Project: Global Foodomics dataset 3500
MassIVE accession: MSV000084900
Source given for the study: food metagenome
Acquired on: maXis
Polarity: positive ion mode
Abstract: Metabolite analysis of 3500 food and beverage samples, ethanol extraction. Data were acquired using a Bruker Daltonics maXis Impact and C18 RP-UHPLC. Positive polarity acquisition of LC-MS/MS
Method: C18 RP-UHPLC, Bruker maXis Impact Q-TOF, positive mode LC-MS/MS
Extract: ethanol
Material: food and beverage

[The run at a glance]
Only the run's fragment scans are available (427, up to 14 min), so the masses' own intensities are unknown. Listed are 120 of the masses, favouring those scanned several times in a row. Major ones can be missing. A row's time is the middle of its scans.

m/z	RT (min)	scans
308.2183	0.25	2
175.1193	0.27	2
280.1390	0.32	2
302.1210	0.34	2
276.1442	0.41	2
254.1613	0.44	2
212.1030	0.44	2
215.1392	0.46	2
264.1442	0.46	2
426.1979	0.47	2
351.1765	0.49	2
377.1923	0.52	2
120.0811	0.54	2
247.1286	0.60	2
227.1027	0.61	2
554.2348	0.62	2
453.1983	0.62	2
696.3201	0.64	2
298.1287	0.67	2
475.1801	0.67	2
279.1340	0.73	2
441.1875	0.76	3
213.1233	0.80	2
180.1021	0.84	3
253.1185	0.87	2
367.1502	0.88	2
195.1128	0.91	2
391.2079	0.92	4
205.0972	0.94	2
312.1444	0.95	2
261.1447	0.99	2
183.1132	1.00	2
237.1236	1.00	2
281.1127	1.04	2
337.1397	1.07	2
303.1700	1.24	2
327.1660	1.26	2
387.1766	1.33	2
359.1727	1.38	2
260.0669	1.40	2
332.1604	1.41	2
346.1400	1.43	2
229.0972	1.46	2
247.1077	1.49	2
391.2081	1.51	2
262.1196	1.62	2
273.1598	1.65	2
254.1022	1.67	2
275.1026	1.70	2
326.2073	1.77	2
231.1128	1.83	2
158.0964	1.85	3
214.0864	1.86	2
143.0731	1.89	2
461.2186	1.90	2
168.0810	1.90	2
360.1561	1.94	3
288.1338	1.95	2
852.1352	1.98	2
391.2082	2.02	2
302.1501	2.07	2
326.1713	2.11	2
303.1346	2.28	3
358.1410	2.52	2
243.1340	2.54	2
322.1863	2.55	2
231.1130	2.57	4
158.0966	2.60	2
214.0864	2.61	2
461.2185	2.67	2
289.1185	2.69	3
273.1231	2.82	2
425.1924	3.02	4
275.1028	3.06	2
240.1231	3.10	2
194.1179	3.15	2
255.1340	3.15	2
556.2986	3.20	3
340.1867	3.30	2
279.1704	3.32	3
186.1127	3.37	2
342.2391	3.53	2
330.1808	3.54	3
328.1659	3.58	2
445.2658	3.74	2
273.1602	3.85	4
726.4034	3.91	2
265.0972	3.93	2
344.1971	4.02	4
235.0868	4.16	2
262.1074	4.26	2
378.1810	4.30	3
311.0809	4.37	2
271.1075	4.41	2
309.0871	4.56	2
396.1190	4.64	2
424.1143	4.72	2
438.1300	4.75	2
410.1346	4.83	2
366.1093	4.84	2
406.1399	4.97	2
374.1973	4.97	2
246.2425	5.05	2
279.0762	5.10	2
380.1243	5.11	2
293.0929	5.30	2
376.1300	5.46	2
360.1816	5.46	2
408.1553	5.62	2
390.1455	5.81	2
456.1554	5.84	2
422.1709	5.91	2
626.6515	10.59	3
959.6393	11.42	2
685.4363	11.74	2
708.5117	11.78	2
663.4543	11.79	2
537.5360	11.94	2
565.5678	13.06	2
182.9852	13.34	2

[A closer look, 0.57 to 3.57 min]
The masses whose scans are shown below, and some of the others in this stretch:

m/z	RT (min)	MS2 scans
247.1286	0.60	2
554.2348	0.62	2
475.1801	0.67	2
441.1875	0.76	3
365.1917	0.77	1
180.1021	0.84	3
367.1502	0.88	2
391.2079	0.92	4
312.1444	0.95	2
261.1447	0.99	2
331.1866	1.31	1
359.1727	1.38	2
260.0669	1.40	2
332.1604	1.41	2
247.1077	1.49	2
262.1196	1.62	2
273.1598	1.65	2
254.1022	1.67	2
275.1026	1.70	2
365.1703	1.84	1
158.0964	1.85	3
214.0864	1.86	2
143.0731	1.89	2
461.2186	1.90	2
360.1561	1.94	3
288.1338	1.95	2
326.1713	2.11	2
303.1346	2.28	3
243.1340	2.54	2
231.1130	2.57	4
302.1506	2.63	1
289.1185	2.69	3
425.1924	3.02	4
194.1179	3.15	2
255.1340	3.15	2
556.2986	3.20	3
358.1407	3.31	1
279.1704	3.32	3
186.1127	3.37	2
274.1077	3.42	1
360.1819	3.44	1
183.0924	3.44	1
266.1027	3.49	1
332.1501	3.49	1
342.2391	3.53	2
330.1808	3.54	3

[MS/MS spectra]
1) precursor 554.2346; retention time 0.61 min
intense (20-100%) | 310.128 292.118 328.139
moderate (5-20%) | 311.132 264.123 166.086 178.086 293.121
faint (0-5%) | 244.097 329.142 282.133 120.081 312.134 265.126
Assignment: Ranked ion formulas (unconfirmed): C25H36N3O11+, score 0.20. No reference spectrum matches.

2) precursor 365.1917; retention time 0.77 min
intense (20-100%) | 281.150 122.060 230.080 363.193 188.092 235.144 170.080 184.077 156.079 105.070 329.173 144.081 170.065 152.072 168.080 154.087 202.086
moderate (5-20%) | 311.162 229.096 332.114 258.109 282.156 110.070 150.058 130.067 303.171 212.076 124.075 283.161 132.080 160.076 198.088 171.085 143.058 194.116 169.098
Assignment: Fragments with one fitting formula: 144.081 C10H10N+, 122.060 C7H8NO+, 105.070 C8H9+. No confident formula. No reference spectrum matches.

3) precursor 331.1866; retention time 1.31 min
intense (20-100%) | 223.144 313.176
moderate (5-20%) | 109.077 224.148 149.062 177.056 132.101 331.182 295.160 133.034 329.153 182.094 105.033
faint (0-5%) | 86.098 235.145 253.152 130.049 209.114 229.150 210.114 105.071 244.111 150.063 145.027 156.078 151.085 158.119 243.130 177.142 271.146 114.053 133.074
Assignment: Losses from the precursor: H2O to 313.176. Ranked ion formulas (unconfirmed): C15H27N2O6+, score 0.81. Top candidate: [M+H]+ of C15H26N2O6. Assuming C15H27N2O6+: peaks explained: 313.176 C15H25N2O5+, 235.145 C13H19N2O2+, 223.144 C12H19N2O2+, 209.114 C7H17N2O5+, 130.049 C5H8NO3+, 109.077 C6H9N2+, 105.033 C7H5O+. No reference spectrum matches.

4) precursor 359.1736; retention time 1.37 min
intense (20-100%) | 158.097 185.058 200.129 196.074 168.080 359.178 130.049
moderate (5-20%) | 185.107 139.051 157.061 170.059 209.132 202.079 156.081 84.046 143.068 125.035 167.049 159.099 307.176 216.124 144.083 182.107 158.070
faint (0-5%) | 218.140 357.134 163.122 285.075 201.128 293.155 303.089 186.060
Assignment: Fragments with one fitting formula: 158.097 C11H12N+, 157.061 C6H9N2O3+, 156.081 C11H10N+, 125.035 C5H5N2O2+. No confident formula. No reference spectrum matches.

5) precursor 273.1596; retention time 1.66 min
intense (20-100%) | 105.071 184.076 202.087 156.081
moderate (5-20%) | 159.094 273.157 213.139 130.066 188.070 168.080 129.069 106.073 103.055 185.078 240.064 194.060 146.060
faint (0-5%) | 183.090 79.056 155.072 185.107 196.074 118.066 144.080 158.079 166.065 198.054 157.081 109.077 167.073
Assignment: Losses from the precursor: C2H4O2 to 213.139. Fragments with one fitting formula: 156.081 C11H10N+, 146.060 C9H8NO+. No confident formula. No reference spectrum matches.

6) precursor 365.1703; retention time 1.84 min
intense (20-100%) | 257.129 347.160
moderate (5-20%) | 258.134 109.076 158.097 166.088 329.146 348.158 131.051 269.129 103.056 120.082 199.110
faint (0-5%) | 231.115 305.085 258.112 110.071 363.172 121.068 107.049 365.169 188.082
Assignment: Losses from the precursor: H2O to 347.160. Fragments with one fitting formula: 158.097 C11H12N+, 109.076 C6H9N2+. No confident formula. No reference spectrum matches.

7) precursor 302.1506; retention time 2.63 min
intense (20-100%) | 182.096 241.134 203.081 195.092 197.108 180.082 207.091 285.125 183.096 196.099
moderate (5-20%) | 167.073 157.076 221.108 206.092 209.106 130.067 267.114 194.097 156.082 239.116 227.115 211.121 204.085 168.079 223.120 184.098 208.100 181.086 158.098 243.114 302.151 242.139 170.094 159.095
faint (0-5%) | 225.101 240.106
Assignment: Ion C16H20N3O3+, likely [M+H]+ of C16H19N3O3; structure open.
Assigned peaks: 302.151 C16H20N3O3+ (precursor); 267.114 C16H15N2O2+ loss of H2O + NH3; 243.114 C14H15N2O2+ loss of C2H5NO; 241.134 C15H17N2O+ loss of CH3NO2; 221.108 C15H13N2+; 207.091 C14H11N2+; 206.092 C10H12N3O2+ loss of C6H8O; 203.081 C11H11N2O2+ loss of C5H9NO; 197.108 C13H13N2+; 196.099 C13H12N2+•; 195.092 C13H11N2+; 194.097 C14H12N+; 182.096 C13H12N+; 167.073 C12H9N+•; 157.076 C10H9N2+; 156.082 C11H10N+

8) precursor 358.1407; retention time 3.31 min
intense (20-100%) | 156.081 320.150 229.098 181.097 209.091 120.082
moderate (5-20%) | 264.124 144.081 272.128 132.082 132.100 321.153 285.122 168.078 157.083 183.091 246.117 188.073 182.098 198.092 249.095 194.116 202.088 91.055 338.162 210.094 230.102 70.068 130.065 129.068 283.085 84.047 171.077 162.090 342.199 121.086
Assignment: Losses from the precursor: C5H7NO3 to 229.098. Fragments with one fitting formula: 171.077 C7H11N2O3+, 156.081 C11H10N+, 144.081 C10H10N+, 130.065 C9H8N+. No confident formula. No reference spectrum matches.

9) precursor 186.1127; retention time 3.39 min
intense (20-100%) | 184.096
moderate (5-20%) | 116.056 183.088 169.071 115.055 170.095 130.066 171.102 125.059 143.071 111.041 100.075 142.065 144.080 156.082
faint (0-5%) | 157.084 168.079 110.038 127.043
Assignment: The ion is C9H16NO3+. This scan alone may not settle the call.

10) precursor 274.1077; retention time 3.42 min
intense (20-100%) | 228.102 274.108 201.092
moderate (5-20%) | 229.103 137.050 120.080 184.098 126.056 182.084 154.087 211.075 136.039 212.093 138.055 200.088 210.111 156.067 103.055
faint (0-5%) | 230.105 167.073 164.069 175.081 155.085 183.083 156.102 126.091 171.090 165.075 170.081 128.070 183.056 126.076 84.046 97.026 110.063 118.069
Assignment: Tentative composition C15H16NO4+.
Assigned peaks: 274.108 C15H16NO4+ (precursor); 228.102 C14H14NO2+ loss of CH2O2; 154.087 C8H12NO2+; 138.055 C7H8NO2+; 136.039 C7H6NO2+; 126.056 C6H8NO2+; 120.080 C8H10N+; 103.055 C8H7+

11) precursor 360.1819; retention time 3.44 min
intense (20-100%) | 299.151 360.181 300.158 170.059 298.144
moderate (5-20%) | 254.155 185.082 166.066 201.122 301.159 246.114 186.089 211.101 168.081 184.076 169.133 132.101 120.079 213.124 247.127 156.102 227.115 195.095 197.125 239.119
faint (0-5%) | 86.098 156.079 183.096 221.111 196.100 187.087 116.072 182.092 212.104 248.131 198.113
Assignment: Fragments with one fitting formula: 169.133 C9H17N2O+, 166.066 C12H8N+, 156.102 C8H14NO2+. No confident formula. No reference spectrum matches.

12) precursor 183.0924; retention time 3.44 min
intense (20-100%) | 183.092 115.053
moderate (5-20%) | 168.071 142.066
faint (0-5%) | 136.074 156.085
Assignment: Tentative composition C12H11N2+. This scan alone may not settle the call.

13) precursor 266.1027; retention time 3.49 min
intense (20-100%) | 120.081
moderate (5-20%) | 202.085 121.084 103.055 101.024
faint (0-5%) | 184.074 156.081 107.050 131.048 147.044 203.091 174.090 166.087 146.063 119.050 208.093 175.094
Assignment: Fragments with one fitting formula: 120.081 C8H10N+. Ranked ion formulas (unconfirmed): C13H16NO5+, score 0.46. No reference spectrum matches.

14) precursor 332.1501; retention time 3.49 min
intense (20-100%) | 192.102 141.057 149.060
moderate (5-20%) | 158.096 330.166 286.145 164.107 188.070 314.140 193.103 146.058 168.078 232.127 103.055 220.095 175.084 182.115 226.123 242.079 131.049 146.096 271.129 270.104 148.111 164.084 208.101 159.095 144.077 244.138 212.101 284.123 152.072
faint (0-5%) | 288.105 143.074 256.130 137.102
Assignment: Tentative composition C18H22NO5+. This scan alone may not settle the call.
Assigned peaks: 314.140 C18H20NO4+ loss of H2O; 226.123 C15H16NO+; 192.102 C11H14NO2+; 188.070 C11H10NO2+; 164.107 C10H14NO+; 152.072 C8H10NO2+; 149.060 C9H9O2+; 141.057 C10H7N+•; 131.049 C9H7O+; 103.055 C8H7+

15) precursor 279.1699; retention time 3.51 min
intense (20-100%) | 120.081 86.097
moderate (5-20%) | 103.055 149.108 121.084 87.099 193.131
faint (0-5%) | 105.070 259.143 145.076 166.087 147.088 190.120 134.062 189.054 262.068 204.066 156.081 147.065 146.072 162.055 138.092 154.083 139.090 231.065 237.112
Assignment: [M+H]+ of C15H22N2O3; a weak lead is 2-[[(2S)-2-amino-3-phenylpropanoyl]amino]hexanoic acid, CCCCC(NC(=O)C(N)Cc1ccccc1)C(=O)O or something close to it. This scan alone may not settle the call.
Assigned peaks: 149.108 C9H13N2+; 120.081 C8H10N+; 103.055 C8H7+; 86.097 C5H12N+

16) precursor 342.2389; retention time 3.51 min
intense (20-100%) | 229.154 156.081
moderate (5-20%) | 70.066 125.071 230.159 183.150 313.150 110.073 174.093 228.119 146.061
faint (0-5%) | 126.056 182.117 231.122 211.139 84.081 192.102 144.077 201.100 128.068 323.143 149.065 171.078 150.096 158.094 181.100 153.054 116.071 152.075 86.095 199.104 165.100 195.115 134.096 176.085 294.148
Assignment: Ion C17H32N3O4+, likely [M+H]+ of C17H31N3O4; structure open. This scan alone may not settle the call.
Ranked candidates for C17H31N3O4 [M+H]+: diprotin A, CCC(C)C(N)C(=O)N1CCCC1C(=O)NC(C(=O)O)C(C)CC: 0.28; Leu-Pro-Ile, CCC(C)C(NC(=O)C1CCCN1C(=O)C(N)CC(C)C)C(=O)O: 0.05; Ile-Pro-Leu, CCC(C)C(N)C(=O)N1CCCC1C(=O)NC(CC(C)C)C(=O)O: 0.04; none of these: 0.63
Assigned peaks: 229.154 C11H21N2O3+; 183.150 C10H19N2O+; 182.117 C10H16NO2+; 156.081 C11H10N+; 146.061 C9H8NO+; 126.056 C6H8NO2+; 125.071 C6H9N2O+

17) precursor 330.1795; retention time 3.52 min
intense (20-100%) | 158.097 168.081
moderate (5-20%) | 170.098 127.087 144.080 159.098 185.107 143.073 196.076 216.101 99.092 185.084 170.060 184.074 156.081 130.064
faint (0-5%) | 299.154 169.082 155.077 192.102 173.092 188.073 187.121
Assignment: Fragments with one fitting formula: 158.097 C11H12N+, 156.081 C11H10N+, 127.087 C6H11N2O+. No confident formula. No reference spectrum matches.

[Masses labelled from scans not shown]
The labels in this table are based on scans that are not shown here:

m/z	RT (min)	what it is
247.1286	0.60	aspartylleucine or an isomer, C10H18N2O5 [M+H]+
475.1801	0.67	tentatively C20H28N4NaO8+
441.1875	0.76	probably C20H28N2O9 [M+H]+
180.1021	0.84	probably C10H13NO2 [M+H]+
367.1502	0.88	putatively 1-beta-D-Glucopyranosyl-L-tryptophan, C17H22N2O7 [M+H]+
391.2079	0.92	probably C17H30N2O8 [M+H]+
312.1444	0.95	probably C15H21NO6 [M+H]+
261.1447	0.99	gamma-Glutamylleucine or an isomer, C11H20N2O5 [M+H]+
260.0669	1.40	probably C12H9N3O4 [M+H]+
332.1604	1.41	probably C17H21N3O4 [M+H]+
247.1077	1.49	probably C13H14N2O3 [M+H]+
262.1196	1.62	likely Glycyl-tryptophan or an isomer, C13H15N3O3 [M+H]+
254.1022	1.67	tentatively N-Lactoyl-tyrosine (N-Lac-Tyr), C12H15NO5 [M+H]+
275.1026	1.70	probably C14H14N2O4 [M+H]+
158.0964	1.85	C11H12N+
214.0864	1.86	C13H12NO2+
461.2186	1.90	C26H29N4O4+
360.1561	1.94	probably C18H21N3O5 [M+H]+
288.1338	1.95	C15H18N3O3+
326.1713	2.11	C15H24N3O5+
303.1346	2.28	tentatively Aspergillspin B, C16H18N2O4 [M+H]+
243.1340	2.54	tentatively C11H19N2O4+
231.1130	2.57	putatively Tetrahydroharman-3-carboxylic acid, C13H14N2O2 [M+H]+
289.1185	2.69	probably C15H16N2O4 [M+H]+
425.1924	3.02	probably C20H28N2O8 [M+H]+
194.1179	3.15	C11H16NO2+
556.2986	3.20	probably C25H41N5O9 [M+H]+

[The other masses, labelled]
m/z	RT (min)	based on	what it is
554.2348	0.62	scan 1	not assigned
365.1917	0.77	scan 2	not assigned
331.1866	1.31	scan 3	not assigned
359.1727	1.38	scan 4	not assigned
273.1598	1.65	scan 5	not assigned
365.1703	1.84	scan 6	not assigned
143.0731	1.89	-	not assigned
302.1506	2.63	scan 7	probably C16H19N3O3 [M+H]+
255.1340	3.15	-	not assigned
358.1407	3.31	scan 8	not assigned
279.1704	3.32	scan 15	tentatively 2-[[(2S)-2-amino-3-phenylpropanoyl]amino]hexanoic acid or an isomer, C15H22N2O3 [M+H]+
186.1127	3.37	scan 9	probably C9H16NO3+
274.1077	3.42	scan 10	tentatively C15H16NO4+
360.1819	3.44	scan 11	not assigned
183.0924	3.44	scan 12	tentatively C12H11N2+
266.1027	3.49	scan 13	not assigned
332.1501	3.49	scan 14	tentatively C18H22NO5+
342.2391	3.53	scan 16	probably C17H31N3O4 [M+H]+
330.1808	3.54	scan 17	not assigned